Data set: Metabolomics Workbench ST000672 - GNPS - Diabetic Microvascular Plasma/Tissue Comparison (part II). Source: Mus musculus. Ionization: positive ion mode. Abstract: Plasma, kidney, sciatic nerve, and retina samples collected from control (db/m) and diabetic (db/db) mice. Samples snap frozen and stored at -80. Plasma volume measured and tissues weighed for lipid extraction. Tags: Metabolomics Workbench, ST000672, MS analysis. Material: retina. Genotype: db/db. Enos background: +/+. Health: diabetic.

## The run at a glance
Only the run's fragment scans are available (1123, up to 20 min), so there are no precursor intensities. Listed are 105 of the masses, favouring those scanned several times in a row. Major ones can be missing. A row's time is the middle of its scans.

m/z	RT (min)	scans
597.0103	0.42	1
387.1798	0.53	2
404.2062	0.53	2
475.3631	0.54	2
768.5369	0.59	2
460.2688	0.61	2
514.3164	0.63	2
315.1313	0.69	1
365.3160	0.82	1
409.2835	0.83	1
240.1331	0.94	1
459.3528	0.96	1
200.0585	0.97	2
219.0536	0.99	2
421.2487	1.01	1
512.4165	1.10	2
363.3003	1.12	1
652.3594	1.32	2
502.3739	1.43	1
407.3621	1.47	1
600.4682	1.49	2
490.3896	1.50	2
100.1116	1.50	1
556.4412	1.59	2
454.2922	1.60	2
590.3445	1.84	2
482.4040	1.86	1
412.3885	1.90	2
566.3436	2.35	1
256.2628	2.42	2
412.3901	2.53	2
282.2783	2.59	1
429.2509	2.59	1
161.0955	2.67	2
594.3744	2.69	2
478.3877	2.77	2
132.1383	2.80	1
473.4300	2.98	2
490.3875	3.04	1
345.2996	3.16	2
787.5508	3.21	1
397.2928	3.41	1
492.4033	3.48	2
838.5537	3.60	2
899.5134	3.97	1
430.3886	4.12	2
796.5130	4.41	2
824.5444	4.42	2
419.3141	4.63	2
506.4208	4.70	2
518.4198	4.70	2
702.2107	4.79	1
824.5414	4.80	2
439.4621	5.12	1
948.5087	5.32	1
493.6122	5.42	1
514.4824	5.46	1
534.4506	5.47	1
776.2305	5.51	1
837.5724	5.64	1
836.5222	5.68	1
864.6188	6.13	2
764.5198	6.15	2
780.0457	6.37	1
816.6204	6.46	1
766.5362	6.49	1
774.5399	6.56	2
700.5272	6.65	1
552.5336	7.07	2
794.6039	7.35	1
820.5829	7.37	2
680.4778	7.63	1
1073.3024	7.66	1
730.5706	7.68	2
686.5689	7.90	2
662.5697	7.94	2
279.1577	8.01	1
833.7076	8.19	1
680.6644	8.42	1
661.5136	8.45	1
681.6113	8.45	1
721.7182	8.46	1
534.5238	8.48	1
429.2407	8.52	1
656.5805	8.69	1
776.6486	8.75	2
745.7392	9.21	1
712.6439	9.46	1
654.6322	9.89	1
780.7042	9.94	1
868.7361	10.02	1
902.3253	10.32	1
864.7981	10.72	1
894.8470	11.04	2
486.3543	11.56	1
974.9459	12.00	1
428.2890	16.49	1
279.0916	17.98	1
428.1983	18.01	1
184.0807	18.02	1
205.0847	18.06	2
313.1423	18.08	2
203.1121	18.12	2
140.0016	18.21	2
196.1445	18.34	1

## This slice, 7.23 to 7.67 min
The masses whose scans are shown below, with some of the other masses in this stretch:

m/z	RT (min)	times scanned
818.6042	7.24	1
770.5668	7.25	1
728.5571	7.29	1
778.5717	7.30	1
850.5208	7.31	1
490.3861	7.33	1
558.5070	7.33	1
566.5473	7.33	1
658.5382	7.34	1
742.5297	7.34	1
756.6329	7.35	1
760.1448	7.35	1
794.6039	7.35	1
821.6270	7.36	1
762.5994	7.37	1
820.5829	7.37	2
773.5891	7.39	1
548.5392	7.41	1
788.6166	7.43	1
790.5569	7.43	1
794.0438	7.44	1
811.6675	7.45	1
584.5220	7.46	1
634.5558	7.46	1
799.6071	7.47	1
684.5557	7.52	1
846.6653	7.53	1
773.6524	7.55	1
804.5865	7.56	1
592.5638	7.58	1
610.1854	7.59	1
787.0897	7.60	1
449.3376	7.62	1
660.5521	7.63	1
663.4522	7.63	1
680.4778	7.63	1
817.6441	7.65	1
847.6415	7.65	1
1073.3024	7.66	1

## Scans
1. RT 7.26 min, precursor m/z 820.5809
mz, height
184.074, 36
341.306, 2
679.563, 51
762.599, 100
Tentative composition C47H83NO8P+.

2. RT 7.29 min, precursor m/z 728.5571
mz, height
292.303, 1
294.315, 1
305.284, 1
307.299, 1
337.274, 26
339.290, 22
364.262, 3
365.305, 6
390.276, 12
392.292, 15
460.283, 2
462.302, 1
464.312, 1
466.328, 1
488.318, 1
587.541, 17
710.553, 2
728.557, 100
Likely formula C41H78NO7P ([M+H]+, ion C41H79NO7P+). Class: Glycerophospholipids.
Peak formulas, by exact mass: m/z 294.315 C20H40N+; m/z 337.274 C21H37O3+; m/z 339.290 C21H39O3+; m/z 365.305 C23H41O3+; m/z 460.283 C23H43NO6P+; m/z 587.541 C39H71O3+ (loss of C2H8NO4P); m/z 710.553 C41H77NO6P+ (loss of H2O); m/z 728.557 C41H79NO7P+ (precursor)

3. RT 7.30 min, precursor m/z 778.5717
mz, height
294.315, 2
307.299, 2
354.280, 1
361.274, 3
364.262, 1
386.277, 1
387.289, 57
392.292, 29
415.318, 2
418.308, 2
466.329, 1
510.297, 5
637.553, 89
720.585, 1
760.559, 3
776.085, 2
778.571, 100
Ion formula C45H81NO7P+; adduct and structure open.

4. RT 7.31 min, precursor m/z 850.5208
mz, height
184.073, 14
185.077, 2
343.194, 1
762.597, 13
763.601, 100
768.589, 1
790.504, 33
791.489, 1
Tentative composition C46H77NO11P+.

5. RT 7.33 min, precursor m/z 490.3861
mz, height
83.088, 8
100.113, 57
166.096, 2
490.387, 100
Ion formula C30H52NO4+; adduct and structure open. Class: Steroids and steroid derivatives. This scan alone may not settle the call.
Peak formulas, by exact mass: m/z 100.113 C6H14N+; m/z 490.387 C30H52NO4+ (precursor)

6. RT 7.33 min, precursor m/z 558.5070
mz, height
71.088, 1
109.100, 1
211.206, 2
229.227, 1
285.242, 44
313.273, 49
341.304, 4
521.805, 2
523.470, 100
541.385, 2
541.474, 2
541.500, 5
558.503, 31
DG 14:0_16:0, C33H64O5, [M+NH4]+; diacylglycerol by its class-specific fragments.
Peak formulas, by exact mass: m/z 285.242 C17H33O3+; m/z 313.273 C19H37O3+; m/z 341.304 C21H41O3+; m/z 523.470 C33H63O4+ (loss of H2O + NH3); m/z 558.503 C33H68NO5+ (precursor)

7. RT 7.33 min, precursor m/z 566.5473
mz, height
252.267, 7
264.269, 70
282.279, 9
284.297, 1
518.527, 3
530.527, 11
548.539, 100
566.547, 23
Fragments are those of a ceramide. Mass fits Cer 18:1;O2/18:0, C36H71NO3, as [M+H]+.
Peak formulas, by exact mass: m/z 252.267 C17H34N+; m/z 264.269 C18H34N+; m/z 282.279 C18H36NO+; m/z 530.527 C36H68NO+ (loss of 2 H2O); m/z 548.539 C36H70NO2+ (loss of H2O); m/z 566.547 C36H72NO3+ (precursor)

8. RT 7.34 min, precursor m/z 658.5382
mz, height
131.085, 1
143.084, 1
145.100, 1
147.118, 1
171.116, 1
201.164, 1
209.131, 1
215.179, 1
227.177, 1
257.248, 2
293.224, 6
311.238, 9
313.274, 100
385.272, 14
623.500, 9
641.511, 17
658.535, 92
DG 16:0_22:6, C41H68O5, [M+NH4]+; diacylglycerol by its class-specific fragments.
Peak formulas, by exact mass: m/z 293.224 C22H29+; m/z 311.238 C22H31O+; m/z 313.274 C19H37O3+; m/z 385.272 C25H37O3+; m/z 623.500 C41H67O4+ (loss of H2O + NH3); m/z 641.511 C41H69O5+ (loss of NH3); m/z 658.535 C41H72NO5+ (precursor)

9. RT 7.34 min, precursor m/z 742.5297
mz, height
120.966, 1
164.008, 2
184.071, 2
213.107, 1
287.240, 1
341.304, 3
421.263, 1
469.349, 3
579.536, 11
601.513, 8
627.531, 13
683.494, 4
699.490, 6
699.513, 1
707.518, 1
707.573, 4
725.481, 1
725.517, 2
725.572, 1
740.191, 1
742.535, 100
Tentative composition C39H78NNaO8P+. This scan alone may not settle the call.
Peak formulas, by exact mass: m/z 164.008 C2H8NNaO4P+; m/z 341.304 C21H41O3+; m/z 601.513 C37H70NaO4+ (loss of C2H8NO4P); m/z 683.494 C37H73NaO7P+ (loss of C2H5NO); m/z 699.490 C37H73NaO8P+ (loss of C2H5N); m/z 742.535 C39H78NNaO8P+ (precursor)

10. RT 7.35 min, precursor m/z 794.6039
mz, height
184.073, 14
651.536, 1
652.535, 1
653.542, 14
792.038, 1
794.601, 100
Tentative composition C44H86NNaO7P+. This ion alone may not settle the call.

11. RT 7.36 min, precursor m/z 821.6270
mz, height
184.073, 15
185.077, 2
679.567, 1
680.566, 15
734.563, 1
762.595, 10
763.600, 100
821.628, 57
Tentatively the lipid PC O-40:6 (C48H86NO7P, [M+H]+). The selected precursor is its M+1 isotope peak.

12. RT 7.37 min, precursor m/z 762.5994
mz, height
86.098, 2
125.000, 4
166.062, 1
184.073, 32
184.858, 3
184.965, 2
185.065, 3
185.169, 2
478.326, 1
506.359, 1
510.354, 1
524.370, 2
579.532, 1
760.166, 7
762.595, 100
Lipid: PC 34:0 (C42H84NO8P, [M+H]+).
Peak formulas, by exact mass: m/z 125.000 C2H6O4P+; m/z 184.073 C5H15NO4P+; m/z 524.370 C26H55NO7P+; m/z 762.595 C42H85NO8P+ (precursor)

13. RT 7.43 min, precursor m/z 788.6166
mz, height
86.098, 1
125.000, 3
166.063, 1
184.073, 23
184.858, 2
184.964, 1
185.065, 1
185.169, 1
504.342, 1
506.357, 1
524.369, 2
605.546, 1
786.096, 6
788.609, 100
PC 36:1, C44H86NO8P, [M+H]+; phosphatidylcholine by its class-specific fragments.
Peak formulas, by exact mass: m/z 125.000 C2H6O4P+; m/z 184.073 C5H15NO4P+; m/z 524.369 C26H55NO7P+; m/z 788.609 C44H87NO8P+ (precursor)

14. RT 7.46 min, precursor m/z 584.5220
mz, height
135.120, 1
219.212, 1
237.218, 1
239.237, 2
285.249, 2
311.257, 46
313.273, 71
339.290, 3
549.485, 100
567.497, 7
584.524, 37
The fragments point to diacylglycerol: DG 16:0_16:1, C35H66O5, [M+NH4]+.
Peak formulas, by exact mass: m/z 311.257 C19H35O3+; m/z 313.273 C19H37O3+; m/z 549.485 C35H65O4+ (loss of H2O + NH3); m/z 567.497 C35H67O5+ (loss of NH3); m/z 584.524 C35H70NO5+ (precursor)

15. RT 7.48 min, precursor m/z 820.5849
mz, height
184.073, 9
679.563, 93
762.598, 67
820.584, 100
Tentative composition C47H83NO8P+.

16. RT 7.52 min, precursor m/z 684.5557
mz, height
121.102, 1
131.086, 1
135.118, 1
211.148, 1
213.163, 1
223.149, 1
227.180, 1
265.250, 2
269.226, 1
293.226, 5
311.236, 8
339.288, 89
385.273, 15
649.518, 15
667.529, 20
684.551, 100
Fragments are those of a diacylglycerol. Mass fits DG 18:1_22:6, C43H70O5, as [M+NH4]+.
Peak formulas, by exact mass: m/z 293.226 C22H29+; m/z 311.236 C22H31O+; m/z 339.288 C21H39O3+; m/z 385.273 C25H37O3+; m/z 649.518 C43H69O4+ (loss of H2O + NH3); m/z 667.529 C43H71O5+ (loss of NH3); m/z 684.551 C43H74NO5+ (precursor)

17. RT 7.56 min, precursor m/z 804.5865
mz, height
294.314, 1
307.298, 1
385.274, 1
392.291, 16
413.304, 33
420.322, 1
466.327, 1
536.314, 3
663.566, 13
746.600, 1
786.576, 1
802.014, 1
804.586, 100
Tentatively the lipid PE O-42:7 (C47H82NO7P, [M+H]+).
Peak formulas, by exact mass: m/z 392.291 C20H43NO4P+; m/z 536.314 C29H47NO6P+; m/z 786.576 C47H81NO6P+ (loss of H2O); m/z 804.586 C47H83NO7P+ (precursor)

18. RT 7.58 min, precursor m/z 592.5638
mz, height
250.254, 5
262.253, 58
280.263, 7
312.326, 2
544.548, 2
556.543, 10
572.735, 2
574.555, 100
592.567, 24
Tentatively the lipid Cer 38:2;O2 (C38H73NO3, [M+H]+).
Peak formulas, by exact mass: m/z 250.254 C17H32N+; m/z 262.253 C18H32N+; m/z 280.263 C18H34NO+; m/z 556.543 C38H70NO+ (loss of 2 H2O); m/z 574.555 C38H72NO2+ (loss of H2O); m/z 592.567 C38H74NO3+ (precursor)

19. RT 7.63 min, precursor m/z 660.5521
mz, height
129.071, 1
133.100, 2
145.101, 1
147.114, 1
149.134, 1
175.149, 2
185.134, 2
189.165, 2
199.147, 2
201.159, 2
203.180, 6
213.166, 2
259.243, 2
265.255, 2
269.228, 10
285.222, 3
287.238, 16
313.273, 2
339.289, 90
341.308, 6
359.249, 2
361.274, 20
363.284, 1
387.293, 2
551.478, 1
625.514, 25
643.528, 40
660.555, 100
diacylglycerol; DG 18:1_20:4; C41H70O5; [M+NH4]+. Chain lengths come from the fragments; sn-positions and double-bond positions are open.
Peak formulas, by exact mass: m/z 203.180 C15H23+; m/z 269.228 C20H29+; m/z 287.238 C20H31O+; m/z 339.289 C21H39O3+; m/z 361.274 C23H37O3+; m/z 643.528 C41H71O5+ (loss of NH3); m/z 660.555 C41H74NO5+ (precursor)

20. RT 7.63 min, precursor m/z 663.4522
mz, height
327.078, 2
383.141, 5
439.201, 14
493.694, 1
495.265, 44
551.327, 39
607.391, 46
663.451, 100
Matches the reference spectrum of Tris(2,4-di-tert-butylphenyl)phosphate. Formula C42H63O4P, ion [M+H]+, structure CC(C)(C)c1cc(C(C)(C)C)ccc1OP(=O)(Oc1ccc(C(C)(C)C)cc1C(C)(C)C)Oc1ccc(C(C)(C)C)cc1C(C)(C)C. (Organic acids and derivatives / Organic phosphoric acids and derivatives).
Peak formulas, by exact mass: m/z 383.141 C22H24O4P+; m/z 439.201 C26H32O4P+; m/z 495.265 C30H40O4P+ (loss of C12H24); m/z 551.327 C34H48O4P+ (loss of C8H16); m/z 607.391 C38H56O4P+ (loss of C4H8); m/z 663.451 C42H64O4P+ (precursor)

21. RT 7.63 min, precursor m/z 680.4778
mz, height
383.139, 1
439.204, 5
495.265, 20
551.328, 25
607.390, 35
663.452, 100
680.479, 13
Appears at about the same time as scan 20, and together they fit one molecule, C42H63O4P, as [M+H]+ there and [M+NH4]+ here. Likely Tris(2,4-di-tert-butylphenyl)phosphate, CC(C)(C)c1ccc(OP(=O)(Oc2ccc(C(C)(C)C)cc2C(C)(C)C)Oc2ccc(C(C)(C)C)cc2C(C)(C)C)c(C(C)(C)C)c1 or a close isomer (C42H63O4P, [M+NH4]+). Class: Organic phosphoric acids and derivatives.
Candidates for C42H63O4P [M+NH4]+, with the chance of each: Tris(2,4-di-tert-butylphenyl)phosphate, CC(C)(C)c1ccc(OP(=O)(Oc2ccc(C(C)(C)C)cc2C(C)(C)C)Oc2ccc(C(C)(C)C)cc2C(C)(C)C)c(C(C)(C)C)c1 0.36; tris(3,5-ditert-butylphenyl) phosphate, CC(C)(C)c1cc(OP(=O)(Oc2cc(C(C)(C)C)cc(C(C)(C)C)c2)Oc2cc(C(C)(C)C)cc(C(C)(C)C)c2)cc(C(C)(C)C)c1 0.04; not listed 0.60
Peak formulas, by exact mass: m/z 439.204 C26H32O4P+; m/z 495.265 C30H40O4P+ (loss of C12H27N); m/z 551.328 C34H48O4P+ (loss of C8H19N); m/z 607.390 C38H56O4P+ (loss of C4H11N); m/z 663.452 C42H64O4P+ (loss of NH3); m/z 680.479 C42H67NO4P+ (precursor)

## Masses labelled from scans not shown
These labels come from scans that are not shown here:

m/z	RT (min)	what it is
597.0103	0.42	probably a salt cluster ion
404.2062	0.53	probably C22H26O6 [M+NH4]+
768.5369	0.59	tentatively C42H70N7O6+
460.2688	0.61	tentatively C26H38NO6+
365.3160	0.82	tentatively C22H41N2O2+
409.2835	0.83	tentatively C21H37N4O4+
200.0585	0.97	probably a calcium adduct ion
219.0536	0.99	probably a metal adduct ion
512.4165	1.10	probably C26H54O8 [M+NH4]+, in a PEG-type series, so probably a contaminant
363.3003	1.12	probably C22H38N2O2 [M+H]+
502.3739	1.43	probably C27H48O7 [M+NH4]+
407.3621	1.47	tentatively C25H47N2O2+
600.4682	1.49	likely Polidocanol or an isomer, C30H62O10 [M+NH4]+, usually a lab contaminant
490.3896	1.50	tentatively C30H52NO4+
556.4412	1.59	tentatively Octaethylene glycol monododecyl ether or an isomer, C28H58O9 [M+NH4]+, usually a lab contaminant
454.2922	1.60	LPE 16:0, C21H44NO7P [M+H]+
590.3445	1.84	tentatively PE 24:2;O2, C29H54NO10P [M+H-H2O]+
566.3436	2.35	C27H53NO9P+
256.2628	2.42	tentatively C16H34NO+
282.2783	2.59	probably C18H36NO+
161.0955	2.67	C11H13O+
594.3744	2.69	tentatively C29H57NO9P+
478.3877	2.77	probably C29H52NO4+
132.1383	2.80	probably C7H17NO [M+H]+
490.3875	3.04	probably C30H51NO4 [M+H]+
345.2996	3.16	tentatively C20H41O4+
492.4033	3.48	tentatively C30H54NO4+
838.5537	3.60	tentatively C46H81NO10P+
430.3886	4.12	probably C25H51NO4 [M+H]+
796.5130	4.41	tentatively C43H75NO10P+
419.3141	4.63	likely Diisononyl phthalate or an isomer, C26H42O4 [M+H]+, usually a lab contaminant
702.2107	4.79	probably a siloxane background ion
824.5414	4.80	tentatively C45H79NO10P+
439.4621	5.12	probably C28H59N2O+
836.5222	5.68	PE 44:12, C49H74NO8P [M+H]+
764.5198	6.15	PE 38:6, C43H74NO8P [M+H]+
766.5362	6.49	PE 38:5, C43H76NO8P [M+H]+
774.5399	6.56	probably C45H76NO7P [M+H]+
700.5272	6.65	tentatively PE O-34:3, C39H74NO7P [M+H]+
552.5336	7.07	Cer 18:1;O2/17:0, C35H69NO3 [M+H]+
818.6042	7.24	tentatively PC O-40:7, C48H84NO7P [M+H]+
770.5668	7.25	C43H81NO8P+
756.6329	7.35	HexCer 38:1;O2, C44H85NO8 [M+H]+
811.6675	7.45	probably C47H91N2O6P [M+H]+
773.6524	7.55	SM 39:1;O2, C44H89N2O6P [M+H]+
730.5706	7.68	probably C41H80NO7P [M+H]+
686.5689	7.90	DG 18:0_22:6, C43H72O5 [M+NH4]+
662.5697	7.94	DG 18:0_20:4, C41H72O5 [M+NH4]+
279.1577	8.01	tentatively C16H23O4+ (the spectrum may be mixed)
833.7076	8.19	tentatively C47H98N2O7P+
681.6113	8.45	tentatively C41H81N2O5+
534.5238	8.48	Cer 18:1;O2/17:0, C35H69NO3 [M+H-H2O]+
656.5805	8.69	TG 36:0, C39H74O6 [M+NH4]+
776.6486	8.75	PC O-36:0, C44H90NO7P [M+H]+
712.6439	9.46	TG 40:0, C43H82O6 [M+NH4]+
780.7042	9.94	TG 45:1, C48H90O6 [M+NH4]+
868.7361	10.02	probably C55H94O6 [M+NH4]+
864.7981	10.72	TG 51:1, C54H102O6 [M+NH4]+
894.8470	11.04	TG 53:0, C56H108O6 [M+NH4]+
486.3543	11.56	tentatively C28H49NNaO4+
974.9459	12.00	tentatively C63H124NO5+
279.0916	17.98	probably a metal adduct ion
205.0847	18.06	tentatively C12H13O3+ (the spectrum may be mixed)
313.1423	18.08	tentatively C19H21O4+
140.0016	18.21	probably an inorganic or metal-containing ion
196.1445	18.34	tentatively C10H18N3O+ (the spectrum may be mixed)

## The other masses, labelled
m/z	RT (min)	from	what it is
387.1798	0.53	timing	probably [M+H]+ of the molecule that gives 404.2062 (C22H26O6)
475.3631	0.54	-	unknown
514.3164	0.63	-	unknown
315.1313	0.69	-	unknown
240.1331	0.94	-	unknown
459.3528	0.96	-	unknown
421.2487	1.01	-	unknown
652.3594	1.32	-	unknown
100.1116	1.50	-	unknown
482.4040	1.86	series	probably a PEG-type polymer or detergent, one of a series 44.026 Da apart in neutral mass
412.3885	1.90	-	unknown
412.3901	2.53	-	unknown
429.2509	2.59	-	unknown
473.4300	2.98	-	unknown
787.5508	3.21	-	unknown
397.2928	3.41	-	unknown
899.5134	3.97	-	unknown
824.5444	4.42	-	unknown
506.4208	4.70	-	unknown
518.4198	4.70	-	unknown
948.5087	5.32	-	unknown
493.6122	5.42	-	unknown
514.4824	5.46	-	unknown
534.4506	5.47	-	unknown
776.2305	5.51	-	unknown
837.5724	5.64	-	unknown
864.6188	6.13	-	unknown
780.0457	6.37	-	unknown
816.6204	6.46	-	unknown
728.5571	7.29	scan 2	probably C41H78NO7P [M+H]+
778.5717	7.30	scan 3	probably C45H81NO7P+
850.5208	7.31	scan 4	tentatively C46H77NO11P+
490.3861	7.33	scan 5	probably C30H52NO4+
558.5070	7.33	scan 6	DG 14:0_16:0, C33H64O5 [M+NH4]+
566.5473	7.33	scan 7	Cer 18:1;O2/18:0, C36H71NO3 [M+H]+
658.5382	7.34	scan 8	DG 16:0_22:6, C41H68O5 [M+NH4]+
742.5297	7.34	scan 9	tentatively C39H78NNaO8P+
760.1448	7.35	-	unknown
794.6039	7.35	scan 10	tentatively C44H86NNaO7P+
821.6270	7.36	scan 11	perhaps an isotope peak of C48H87NO7P+
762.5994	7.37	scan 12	PC 34:0, C42H84NO8P [M+H]+
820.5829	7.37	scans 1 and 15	tentatively C47H83NO8P+
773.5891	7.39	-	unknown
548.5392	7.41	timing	probably [M+H-H2O]+ of the molecule that gives 566.5473 (Cer 18:1;O2/18:0)
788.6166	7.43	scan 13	PC 36:1, C44H86NO8P [M+H]+
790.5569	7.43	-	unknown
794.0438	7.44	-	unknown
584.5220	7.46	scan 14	DG 16:0_16:1, C35H66O5 [M+NH4]+
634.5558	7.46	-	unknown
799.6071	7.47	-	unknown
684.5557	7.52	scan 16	DG 18:1_22:6, C43H70O5 [M+NH4]+
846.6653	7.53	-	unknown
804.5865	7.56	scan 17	tentatively PE O-42:7, C47H82NO7P [M+H]+
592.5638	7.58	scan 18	tentatively Cer 38:2;O2, C38H73NO3 [M+H]+
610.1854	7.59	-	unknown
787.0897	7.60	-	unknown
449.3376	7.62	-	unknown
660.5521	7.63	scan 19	DG 18:1_20:4, C41H70O5 [M+NH4]+
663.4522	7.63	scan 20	putatively Tris(2,4-di-tert-butylphenyl)phosphate, C42H63O4P [M+H]+, usually a lab contaminant
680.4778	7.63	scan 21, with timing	probably [M+NH4]+ of the molecule that gives 663.4522 (putatively Tris(2,4-di-tert-butylphenyl)phosphate), usually a lab contaminant
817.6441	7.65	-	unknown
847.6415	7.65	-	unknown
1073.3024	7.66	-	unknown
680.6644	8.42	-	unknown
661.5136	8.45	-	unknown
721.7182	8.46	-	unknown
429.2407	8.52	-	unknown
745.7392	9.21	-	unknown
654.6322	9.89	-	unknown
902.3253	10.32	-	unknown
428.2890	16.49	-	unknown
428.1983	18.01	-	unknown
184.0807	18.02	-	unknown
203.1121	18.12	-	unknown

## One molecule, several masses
- At 0.53 min, 2 masses probably come from one molecule, C22H26O6: 404.2062 [M+NH4]+ and 387.1798 [M+H]+.
- At 7.33 min, 2 masses probably come from one molecule, Cer 18:1;O2/18:0 (C36H71NO3): 566.5473 [M+H]+ and 548.5392 [M+H-H2O]+.
- At 7.63 min, 2 masses probably come from one molecule, putatively Tris(2,4-di-tert-butylphenyl)phosphate (C42H63O4P), usually a lab contaminant: 663.4522 [M+H]+ and 680.4778 [M+NH4]+.